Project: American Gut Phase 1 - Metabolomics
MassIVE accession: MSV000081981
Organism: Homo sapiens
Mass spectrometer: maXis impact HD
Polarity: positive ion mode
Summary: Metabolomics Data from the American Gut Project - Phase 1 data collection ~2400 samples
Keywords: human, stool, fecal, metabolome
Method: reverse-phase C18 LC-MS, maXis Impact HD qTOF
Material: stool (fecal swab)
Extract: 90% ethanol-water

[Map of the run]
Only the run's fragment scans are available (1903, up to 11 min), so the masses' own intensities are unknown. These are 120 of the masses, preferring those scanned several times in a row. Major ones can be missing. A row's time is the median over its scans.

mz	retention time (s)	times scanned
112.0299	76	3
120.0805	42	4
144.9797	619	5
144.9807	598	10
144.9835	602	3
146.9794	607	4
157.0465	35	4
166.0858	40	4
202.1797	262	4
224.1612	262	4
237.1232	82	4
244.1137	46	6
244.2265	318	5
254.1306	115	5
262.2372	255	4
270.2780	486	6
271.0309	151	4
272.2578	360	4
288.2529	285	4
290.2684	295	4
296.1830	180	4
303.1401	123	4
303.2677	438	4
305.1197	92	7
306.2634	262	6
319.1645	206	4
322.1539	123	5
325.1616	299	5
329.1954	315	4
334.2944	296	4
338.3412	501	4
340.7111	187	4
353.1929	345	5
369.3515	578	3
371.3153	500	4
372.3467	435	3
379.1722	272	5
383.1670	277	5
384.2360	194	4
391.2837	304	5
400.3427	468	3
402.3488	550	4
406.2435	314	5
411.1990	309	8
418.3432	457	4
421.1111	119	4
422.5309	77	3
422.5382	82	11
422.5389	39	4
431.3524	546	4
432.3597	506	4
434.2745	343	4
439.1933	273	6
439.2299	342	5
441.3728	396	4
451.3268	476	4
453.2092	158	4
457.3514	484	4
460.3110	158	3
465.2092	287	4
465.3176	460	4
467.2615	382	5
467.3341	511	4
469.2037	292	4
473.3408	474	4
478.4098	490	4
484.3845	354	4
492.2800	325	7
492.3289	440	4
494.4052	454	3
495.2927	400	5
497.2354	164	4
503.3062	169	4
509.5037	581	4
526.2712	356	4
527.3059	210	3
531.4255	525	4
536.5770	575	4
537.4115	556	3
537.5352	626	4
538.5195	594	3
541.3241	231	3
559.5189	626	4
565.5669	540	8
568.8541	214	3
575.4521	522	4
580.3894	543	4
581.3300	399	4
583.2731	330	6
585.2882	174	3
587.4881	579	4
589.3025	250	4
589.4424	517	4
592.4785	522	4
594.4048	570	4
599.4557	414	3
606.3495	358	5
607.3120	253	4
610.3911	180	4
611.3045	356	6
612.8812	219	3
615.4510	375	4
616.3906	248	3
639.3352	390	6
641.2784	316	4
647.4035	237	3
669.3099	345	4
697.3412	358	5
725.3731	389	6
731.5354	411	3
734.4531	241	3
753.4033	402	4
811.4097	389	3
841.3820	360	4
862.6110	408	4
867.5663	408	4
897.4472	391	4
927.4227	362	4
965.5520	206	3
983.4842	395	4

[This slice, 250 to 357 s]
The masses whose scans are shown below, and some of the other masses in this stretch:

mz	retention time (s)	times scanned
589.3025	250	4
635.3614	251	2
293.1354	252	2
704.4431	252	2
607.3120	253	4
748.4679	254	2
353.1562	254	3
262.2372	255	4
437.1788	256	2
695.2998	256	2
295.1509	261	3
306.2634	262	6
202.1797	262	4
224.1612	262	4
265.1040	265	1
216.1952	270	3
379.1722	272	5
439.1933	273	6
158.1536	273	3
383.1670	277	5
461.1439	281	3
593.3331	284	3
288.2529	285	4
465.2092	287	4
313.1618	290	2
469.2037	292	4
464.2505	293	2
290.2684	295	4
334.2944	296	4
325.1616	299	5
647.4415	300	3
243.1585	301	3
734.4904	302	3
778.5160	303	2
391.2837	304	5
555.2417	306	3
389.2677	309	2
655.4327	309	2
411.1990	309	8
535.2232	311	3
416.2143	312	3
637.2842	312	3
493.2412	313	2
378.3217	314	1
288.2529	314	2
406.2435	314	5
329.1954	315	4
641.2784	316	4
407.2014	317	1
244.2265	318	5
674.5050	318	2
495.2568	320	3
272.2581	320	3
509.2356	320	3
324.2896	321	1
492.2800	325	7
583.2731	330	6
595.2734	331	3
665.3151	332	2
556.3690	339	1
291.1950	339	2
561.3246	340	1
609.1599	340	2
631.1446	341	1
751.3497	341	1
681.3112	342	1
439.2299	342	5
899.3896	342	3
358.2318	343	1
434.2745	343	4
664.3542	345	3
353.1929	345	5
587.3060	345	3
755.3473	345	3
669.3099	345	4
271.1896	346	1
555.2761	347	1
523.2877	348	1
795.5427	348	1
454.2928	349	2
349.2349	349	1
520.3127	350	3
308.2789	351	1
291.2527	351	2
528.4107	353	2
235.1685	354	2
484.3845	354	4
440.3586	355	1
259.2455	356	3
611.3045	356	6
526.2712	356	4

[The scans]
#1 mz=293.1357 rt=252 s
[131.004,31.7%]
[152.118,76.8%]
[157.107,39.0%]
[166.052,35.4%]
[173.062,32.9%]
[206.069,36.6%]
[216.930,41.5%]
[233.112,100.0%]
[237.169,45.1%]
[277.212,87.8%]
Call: Unassigned.

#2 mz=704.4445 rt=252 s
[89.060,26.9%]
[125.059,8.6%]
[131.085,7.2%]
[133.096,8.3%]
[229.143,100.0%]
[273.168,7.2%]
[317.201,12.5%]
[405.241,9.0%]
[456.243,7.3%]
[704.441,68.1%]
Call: Likely formula C32H62O15 ([M+NH4]+, ion C32H66NO15+). This scan alone may not settle the call. Confidence 0.78.
Possible structures for C32H62O15 [M+NH4]+ (probability):
  0.09 O=C(O)CCCCCCCCC(=O)OCCOCCOCCOCCOCCOCCOCCOCCOCCOCCOCCO (in silico)
  0.03 O=C(CCCCCCCCC(=O)OCCOCCOCCOCCOCCOCCO)OCCOCCOCCOCCOCCO (in silico)
  0.88 other
Peak assignments:
  704.441 = precursor
  456.243 = C19H38NO11+
  273.168 = C14H25O5+
  229.143 = C12H21O4+
  131.085 = C10H11+
  125.059 = C7H9O2+
  89.060 = C4H9O2+

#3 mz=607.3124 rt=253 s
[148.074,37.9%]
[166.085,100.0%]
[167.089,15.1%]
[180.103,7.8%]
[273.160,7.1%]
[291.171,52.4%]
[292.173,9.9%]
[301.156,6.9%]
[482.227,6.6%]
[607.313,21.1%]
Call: Best ion formula, uncertain: C33H43N4O7+. Confidence 0.88. Class: Tetrapyrroles and derivatives.
Peak assignments:
  607.313 = precursor
  482.227 = C26H32N3O6+
  301.156 = C17H21N2O3+
  291.171 = C16H23N2O3+
  273.160 = C16H21N2O2+
  166.085 = C9H12NO2+
  148.074 = C7H8N4+•

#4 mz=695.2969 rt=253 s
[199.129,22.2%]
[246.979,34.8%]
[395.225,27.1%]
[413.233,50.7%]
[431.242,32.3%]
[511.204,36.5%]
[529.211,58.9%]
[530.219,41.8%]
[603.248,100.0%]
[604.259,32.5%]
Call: Unknown.

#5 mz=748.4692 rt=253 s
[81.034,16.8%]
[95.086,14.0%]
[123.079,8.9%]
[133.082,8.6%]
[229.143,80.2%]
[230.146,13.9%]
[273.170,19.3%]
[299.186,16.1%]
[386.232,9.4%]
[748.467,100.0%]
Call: Fragments with one fitting formula: 95.086 C7H11+, 81.034 C5H5O+.

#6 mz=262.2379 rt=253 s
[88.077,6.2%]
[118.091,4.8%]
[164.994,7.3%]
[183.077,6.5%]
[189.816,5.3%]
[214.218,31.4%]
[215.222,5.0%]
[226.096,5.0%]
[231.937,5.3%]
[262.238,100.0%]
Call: Best ion formula, uncertain: C14H32NO3+. This scan alone may not settle the call.

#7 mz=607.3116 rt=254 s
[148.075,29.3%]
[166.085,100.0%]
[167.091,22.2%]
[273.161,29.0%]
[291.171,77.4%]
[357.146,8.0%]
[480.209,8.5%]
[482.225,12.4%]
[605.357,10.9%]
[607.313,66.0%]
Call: Likely formula C33H42N4O7 ([M+H]+, ion C33H43N4O7+). Confidence 0.73. Class: Tetrapyrroles and derivatives.
Peak assignments:
  607.313 = precursor
  482.225 = C26H32N3O6+
  480.209 = C26H30N3O6+
  291.171 = C16H23N2O3+
  166.085 = C9H12NO2+
  148.075 = C9H10NO+

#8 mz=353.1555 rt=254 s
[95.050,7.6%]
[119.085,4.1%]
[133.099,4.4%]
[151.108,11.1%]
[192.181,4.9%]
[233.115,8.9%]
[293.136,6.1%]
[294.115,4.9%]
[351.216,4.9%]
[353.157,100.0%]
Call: Best ion formula, uncertain: C16H26NaO7+. This scan alone may not settle the call.

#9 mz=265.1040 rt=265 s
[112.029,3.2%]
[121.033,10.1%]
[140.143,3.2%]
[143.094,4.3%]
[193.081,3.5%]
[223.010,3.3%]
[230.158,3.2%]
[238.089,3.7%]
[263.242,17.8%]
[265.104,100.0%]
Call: Unassigned.

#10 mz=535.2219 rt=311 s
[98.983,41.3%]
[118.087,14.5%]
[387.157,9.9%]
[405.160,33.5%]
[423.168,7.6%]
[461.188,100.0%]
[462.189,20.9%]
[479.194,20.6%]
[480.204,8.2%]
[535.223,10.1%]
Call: Fragments with one fitting formula: 118.087 C5H12NO2+.

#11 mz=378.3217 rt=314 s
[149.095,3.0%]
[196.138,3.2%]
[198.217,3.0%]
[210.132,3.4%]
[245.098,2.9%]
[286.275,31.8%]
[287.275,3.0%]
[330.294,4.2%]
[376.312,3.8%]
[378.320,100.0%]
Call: Best ion formula, uncertain: C20H44NO5+. Confidence 0.61.
Peak assignments:
  378.320 = precursor
  286.275 = C17H36NO2+ (C3H8O3 lost)
  149.095 = C10H13O+

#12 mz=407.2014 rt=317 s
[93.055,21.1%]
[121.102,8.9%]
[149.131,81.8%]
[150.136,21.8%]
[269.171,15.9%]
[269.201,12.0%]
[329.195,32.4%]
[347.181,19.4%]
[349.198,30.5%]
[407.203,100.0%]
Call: Fragments with one fitting formula: 121.102 C9H13+, 93.055 C3H9O3+.

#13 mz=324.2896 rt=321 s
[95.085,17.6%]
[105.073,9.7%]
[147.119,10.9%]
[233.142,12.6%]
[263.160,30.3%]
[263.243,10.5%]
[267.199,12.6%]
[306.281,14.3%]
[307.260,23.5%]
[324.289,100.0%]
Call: The ion is C20H38NO2+.

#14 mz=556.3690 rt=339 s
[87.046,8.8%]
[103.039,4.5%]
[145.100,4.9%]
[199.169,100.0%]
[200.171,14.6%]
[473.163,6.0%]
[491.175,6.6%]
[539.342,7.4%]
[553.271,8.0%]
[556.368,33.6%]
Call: [M+NH4]+ of C26H50O11; best candidate, uncertain: CCCCCCCCCC(=O)OCCOCCOCCOCCOCCOCCOCCOCC(=O)O. Confidence 0.57. Class: Carboxylic acids and derivatives. This scan alone may not settle the call.
Possible structures for C26H50O11 [M+NH4]+ (probability):
  0.57 CCCCCCCCCC(=O)OCCOCCOCCOCCOCCOCCOCCOCC(=O)O
  0.43 other
Peak assignments:
  556.368 = precursor
  539.342 = C26H51O11+ (NH3 lost)
  199.169 = C12H23O2+
  145.100 = C11H13+
  103.039 = C4H7O3+

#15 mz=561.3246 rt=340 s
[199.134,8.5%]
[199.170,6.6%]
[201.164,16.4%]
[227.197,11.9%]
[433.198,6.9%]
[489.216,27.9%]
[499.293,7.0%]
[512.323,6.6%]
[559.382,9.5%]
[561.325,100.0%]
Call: Comes out with scan 14, and together they fit one molecule, C26H50O11, as [M+NH4]+ there and [M+Na]+ here. So this ion is probably C26H50NaO11+.

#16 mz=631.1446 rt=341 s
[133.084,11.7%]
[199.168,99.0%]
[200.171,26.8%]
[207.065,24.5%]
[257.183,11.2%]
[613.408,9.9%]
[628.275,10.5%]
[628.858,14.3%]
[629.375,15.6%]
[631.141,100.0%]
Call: The ion is C31H28NaO13+. Another ion of the same compound would help confirm this.

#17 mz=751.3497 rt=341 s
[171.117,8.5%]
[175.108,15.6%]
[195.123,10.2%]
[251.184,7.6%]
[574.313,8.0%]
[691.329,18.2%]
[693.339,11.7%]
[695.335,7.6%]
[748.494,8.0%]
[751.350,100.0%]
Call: Best ion formula, uncertain: C36H56NaO15+.

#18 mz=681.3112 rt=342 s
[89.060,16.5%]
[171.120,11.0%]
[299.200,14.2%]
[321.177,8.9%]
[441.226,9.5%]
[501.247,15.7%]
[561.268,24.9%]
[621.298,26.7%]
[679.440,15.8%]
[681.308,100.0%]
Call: Best ion formula, uncertain: C32H50NaO14+. This scan alone may not settle the call. Confidence 0.79.
Peak assignments:
  681.308 = precursor
  501.247 = C26H38NaO8+
  441.226 = C24H34NaO6+
  299.200 = C20H27O2+
  89.060 = C4H9O2+

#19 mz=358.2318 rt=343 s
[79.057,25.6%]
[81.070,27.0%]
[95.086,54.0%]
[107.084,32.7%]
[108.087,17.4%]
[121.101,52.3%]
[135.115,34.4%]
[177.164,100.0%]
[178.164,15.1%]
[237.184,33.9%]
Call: Fragments with one fitting formula: 121.101 C9H13+, 95.086 C7H11+, 81.070 C6H9+.

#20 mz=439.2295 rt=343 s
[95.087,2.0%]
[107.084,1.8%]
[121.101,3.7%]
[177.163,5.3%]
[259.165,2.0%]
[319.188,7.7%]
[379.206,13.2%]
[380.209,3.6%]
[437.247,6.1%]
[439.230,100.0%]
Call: Best ion formula, uncertain: C21H36NaO8+. This scan alone may not settle the call. Confidence 0.82.
Peak assignments:
  439.230 = precursor
  379.206 = C19H32NaO6+ (C2H4O2 lost)
  259.165 = C15H24NaO2+
  177.163 = C13H21+
  121.101 = C9H13+

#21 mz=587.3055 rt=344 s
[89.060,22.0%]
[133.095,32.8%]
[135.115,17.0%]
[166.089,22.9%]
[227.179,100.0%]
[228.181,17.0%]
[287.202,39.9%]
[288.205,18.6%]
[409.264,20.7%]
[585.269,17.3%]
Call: Best ion formula, uncertain: C29H47O12+. This scan alone may not settle the call. Much of the strong signal is not assigned to this ion.

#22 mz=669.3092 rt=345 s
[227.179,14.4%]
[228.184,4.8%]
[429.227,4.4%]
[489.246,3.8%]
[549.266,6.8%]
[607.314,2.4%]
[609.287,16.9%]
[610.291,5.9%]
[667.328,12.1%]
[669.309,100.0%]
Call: Best ion formula, uncertain: C31H50NaO14+. Confidence 0.71.
Peak assignments:
  669.309 = precursor
  609.287 = C29H46NaO12+ (C2H4O2 lost)
  489.246 = C25H38NaO8+
  227.179 = C17H23+

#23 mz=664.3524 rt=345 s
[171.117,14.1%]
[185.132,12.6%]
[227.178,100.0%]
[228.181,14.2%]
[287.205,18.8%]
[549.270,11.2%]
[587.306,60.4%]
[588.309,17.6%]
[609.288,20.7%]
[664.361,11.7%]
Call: Best ion formula, uncertain: C31H54NO14+. Another ion of the same compound would help confirm this. Confidence 0.83.
Peak assignments:
  587.306 = C29H47O12+ (C2H7NO2 lost)
  549.270 = C29H41O10+
  227.178 = C17H23+
  185.132 = C14H17+
  171.117 = C13H15+

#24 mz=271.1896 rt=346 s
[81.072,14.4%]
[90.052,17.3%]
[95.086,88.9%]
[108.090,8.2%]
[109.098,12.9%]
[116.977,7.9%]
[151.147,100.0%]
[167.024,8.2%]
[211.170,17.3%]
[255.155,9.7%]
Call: Best ion formula, uncertain: C15H27O4+. Much of the strong signal is not assigned to this ion.

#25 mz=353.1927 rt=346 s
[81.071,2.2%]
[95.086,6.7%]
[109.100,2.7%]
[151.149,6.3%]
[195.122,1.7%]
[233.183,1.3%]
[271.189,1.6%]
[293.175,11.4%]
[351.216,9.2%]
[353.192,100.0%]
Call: Best ion formula, uncertain: C17H30NaO6+. This scan alone may not settle the call. Confidence 0.88.
Peak assignments:
  353.192 = precursor
  293.175 = C17H25O4+
  195.122 = C8H19O5+
  151.149 = C11H19+
  109.100 = C8H13+

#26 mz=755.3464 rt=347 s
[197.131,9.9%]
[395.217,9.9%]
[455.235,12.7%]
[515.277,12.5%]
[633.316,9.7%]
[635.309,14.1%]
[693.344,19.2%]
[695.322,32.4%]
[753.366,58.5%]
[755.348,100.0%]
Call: Best ion formula, uncertain: C35H56NaO16+. Another ion of the same compound would help confirm this.

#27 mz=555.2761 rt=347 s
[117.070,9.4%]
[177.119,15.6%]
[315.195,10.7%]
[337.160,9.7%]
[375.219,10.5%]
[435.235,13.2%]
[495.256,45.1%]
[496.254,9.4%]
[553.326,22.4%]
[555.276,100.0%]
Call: Losses from the precursor: C2H4O2 to 495.256. Fragments with one fitting formula: 117.070 C9H9+.

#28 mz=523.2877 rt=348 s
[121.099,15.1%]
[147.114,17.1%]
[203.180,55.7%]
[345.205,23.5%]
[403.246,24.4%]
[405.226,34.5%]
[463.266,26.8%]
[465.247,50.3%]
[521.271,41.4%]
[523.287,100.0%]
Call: Likely formula C26H44O9 ([M+Na]+, ion C26H44NaO9+). Confidence 0.83.
Peak assignments:
  523.287 = precursor
  463.266 = C24H40NaO7+ (C2H4O2 lost)
  405.226 = C23H33O6+
  203.180 = C15H23+

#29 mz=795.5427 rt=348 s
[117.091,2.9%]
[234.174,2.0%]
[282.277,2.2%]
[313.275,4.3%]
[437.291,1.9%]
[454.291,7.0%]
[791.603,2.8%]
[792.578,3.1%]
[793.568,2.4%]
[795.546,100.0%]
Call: Best ion formula, uncertain: C39H80NaO14+. Another ion of the same compound would help confirm this.

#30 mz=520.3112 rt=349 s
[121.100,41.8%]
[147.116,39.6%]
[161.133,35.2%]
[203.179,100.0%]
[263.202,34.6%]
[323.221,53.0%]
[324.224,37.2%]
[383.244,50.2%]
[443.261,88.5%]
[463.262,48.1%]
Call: The ion is C25H46NO10+. This scan alone may not settle the call. Confidence 0.94.
Peak assignments:
  443.261 = C23H39O8+ (C2H7NO2 lost)
  383.244 = C21H35O6+
  323.221 = C19H31O4+
  203.179 = C15H23+
  147.116 = C11H15+

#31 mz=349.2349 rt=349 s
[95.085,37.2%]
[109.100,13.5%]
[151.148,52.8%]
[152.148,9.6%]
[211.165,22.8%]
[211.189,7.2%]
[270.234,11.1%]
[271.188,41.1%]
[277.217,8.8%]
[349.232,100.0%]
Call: Losses from the precursor: C6H6 to 271.188. Fragments with one fitting formula: 151.148 C11H19+, 95.085 C7H11+.

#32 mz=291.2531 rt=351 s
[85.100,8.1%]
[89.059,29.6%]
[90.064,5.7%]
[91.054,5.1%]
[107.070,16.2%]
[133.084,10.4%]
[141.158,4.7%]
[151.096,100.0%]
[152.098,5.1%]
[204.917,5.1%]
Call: Likely formula C16H34O4 ([M+H]+, ion C16H35O4+). Confidence 0.91. Class: Organooxygen compounds. This scan alone may not settle the call.
Possible structures for C16H34O4 [M+H]+ (probability):
  0.44 2-[2-(2-decoxyethoxy)ethoxy]ethanol, CCCCCCCCCCOCCOCCOCCO
  0.13 2-[2-(2-decan-2-yloxyethoxy)ethoxy]ethanol, CCCCCCCCC(C)OCCOCCOCCO
  0.04 2-[2-(2-decan-3-yloxyethoxy)ethoxy]ethanol, CCCCCCCC(CC)OCCOCCOCCO
  0.39 other
Peak assignments:
  151.096 = C6H15O4+
  107.070 = C4H11O3+
  91.054 = C7H7+

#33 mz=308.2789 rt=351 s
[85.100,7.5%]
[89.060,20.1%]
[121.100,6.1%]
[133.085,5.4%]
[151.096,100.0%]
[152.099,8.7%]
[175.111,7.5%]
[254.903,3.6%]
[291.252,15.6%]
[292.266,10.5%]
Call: Elutes with scan 32, and the two masses fit one molecule, C16H34O4, as [M+H]+ there and [M+NH4]+ here. The ion is then C16H38NO4+.
Possible structures for C16H34O4 [M+NH4]+ (probability):
  0.08 2-[2-(2-decan-2-yloxyethoxy)ethoxy]ethanol, CCCCCCCCC(C)OCCOCCOCCO
  0.06 2-[2-(2-decoxyethoxy)ethoxy]ethanol, CCCCCCCCCCOCCOCCOCCO
  0.03 2-[2-(2-decan-3-yloxyethoxy)ethoxy]ethanol, CCCCCCCC(CC)OCCOCCOCCO
  0.83 other
Peak assignments:
  291.252 = C16H35O4+ (NH3 lost)
  151.096 = C6H15O4+
  121.100 = C9H13+
  85.100 = C6H13+

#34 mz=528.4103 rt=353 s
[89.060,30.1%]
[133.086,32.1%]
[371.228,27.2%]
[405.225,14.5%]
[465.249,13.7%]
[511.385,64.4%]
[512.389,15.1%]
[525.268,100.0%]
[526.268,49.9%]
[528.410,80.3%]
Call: Likely formula C26H54O9 ([M+NH4]+, ion C26H58NO9+).

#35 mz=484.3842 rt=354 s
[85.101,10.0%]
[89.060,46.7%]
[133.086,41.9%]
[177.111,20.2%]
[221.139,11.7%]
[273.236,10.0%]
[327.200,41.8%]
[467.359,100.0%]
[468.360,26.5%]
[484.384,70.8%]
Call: Tentatively CCCCCCCCCCOCCOCCOCCOCCOCCOCCOCCO or a related isomer (C24H50O8, [M+NH4]+). Confidence 0.58. Class: Organooxygen compounds.
Peak assignments:
  484.384 = precursor
  467.359 = C24H51O8+ (NH3 lost)
  327.200 = C14H31O8+
  221.139 = C10H21O5+
  133.086 = C6H13O3+
  89.060 = C4H9O2+
  85.101 = C6H13+

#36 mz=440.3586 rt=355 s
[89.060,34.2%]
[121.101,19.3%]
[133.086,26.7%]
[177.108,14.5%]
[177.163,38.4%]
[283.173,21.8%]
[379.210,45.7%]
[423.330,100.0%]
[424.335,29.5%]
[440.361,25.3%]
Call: Likely formula C22H46O7 ([M+NH4]+, ion C22H50NO7+). This scan alone may not settle the call. Confidence 0.70.
Possible structures for C22H46O7 [M+NH4]+ (probability):
  0.27 CCCCCCCCCCOCCOCCOCCOCCOCCOCCO
  0.05 CCCCCCC(CCC)OCCOCCOCCOCCOCCOCCO
  0.68 other
Peak assignments:
  440.361 = precursor
  423.330 = C22H47O7+ (NH3 lost)
  177.163 = C13H21+
  133.086 = C6H13O3+
  121.101 = C9H13+
  89.060 = C4H9O2+

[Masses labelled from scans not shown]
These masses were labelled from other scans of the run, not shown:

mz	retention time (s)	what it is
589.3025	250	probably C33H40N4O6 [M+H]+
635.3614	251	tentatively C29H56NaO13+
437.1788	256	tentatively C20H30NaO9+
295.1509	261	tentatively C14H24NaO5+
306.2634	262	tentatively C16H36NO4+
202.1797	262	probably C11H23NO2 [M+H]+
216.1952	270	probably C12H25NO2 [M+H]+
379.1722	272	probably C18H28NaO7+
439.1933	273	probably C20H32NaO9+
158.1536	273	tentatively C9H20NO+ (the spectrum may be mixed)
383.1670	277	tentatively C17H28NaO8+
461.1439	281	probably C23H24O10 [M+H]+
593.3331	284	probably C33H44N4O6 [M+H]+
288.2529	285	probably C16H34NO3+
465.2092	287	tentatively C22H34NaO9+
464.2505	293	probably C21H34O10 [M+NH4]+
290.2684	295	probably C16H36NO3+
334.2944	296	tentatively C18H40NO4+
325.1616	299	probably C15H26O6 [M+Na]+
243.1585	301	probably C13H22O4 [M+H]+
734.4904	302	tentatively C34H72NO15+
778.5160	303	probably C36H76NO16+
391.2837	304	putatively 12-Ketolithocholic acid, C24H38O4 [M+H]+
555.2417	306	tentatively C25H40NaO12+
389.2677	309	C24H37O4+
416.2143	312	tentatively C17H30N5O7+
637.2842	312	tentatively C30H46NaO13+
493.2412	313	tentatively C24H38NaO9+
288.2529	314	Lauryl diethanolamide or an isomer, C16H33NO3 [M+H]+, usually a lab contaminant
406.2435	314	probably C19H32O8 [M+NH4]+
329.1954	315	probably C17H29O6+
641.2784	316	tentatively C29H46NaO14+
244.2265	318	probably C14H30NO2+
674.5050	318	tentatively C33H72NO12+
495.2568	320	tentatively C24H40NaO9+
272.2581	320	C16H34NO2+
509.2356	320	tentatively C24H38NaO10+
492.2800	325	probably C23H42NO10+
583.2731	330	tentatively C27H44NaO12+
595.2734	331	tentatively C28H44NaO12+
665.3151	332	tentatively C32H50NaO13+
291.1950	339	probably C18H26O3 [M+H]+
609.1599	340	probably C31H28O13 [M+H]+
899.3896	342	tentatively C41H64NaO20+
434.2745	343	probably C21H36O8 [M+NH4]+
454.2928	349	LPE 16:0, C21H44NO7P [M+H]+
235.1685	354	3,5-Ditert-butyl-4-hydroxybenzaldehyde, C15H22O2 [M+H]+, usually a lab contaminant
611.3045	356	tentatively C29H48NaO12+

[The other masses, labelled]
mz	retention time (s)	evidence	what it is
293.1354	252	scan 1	unlabelled
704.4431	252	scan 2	probably C32H62O15 [M+NH4]+, in a PEG-type series, so probably a contaminant
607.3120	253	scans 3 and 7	probably C33H42N4O7 [M+H]+
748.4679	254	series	probably an ethoxylated polymer, in a series 44.026 Da apart in neutral mass
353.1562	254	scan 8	tentatively C16H26NaO7+
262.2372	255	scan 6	tentatively C14H32NO3+
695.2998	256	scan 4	unlabelled
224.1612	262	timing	probably [M+Na]+ of the molecule that gives 202.1797 (C11H23NO2)
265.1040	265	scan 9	unlabelled
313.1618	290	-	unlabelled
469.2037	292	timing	probably [M+Na]+ of the molecule that gives 464.2505 (C21H34O10)
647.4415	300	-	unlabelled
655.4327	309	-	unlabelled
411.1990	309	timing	probably [M+Na]+ of the molecule that gives 406.2435 (C19H32O8)
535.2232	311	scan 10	unlabelled
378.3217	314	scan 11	tentatively C20H44NO5+
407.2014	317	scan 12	unlabelled
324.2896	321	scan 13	probably C20H38NO2+
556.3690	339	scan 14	tentatively CCCCCCCCCC(=O)OCCOCCOCCOCCOCCOCCOCCOCC(=O)O, C26H50O11 [M+NH4]+, usually a lab contaminant
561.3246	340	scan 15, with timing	probably [M+Na]+ of the molecule that gives 556.3690 (tentatively CCCCCCCCCC(=O)OCCOCCOCCOCCOCCOCCOCCOCC(=O)O), usually a lab contaminant
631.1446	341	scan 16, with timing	probably [M+Na]+ of the molecule that gives 609.1599 (C31H28O13)
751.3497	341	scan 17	tentatively C36H56NaO15+
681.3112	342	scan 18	tentatively C32H50NaO14+
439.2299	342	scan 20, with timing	probably [M+Na]+ of the molecule that gives 434.2745 (C21H36O8)
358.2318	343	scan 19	unlabelled
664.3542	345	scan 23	tentatively C31H54NO14+
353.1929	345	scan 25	tentatively C17H30NaO6+
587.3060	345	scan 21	tentatively C29H47O12+ (the spectrum may be mixed)
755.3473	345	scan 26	tentatively C35H56NaO16+
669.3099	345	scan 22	tentatively C31H50NaO14+
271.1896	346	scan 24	tentatively C15H27O4+ (the spectrum may be mixed)
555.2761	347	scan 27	unlabelled
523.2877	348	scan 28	probably C26H44O9 [M+Na]+
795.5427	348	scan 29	tentatively C39H80NaO14+
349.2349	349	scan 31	unlabelled
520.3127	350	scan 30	probably C25H46NO10+
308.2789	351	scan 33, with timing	probably [M+NH4]+ of the molecule that gives 291.2527 (C16H34O4)
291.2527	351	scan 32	probably C16H34O4 [M+H]+
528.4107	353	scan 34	probably C26H54O9 [M+NH4]+
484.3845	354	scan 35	tentatively CCCCCCCCCCOCCOCCOCCOCCOCCOCCOCCO or an isomer, C24H50O8 [M+NH4]+, usually a lab contaminant
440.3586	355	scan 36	probably C22H46O7 [M+NH4]+
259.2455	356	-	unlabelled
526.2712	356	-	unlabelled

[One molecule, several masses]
- At 262 s, 2 masses probably come from one molecule, C11H23NO2: 202.1797 [M+H]+ and 224.1612 [M+Na]+.
- At 293 s, 2 masses probably come from one molecule, C21H34O10: 464.2505 [M+NH4]+ and 469.2037 [M+Na]+.
- At 314 s, 2 masses probably come from one molecule, C19H32O8: 406.2435 [M+NH4]+ and 411.1990 [M+Na]+.
- At 339 s, 2 masses probably come from one molecule, tentatively CCCCCCCCCC(=O)OCCOCCOCCOCCOCCOCCOCCOCC(=O)O (C26H50O11), usually a lab contaminant: 556.3690 [M+NH4]+ and 561.3246 [M+Na]+.
- At 340 s, 2 masses probably come from one molecule, C31H28O13: 609.1599 [M+H]+ and 631.1446 [M+Na]+.
- At 343 s, 2 masses probably come from one molecule, C21H36O8: 434.2745 [M+NH4]+ and 439.2299 [M+Na]+.
- At 351 s, 2 masses probably come from one molecule, C16H34O4: 291.2527 [M+H]+ and 308.2789 [M+NH4]+.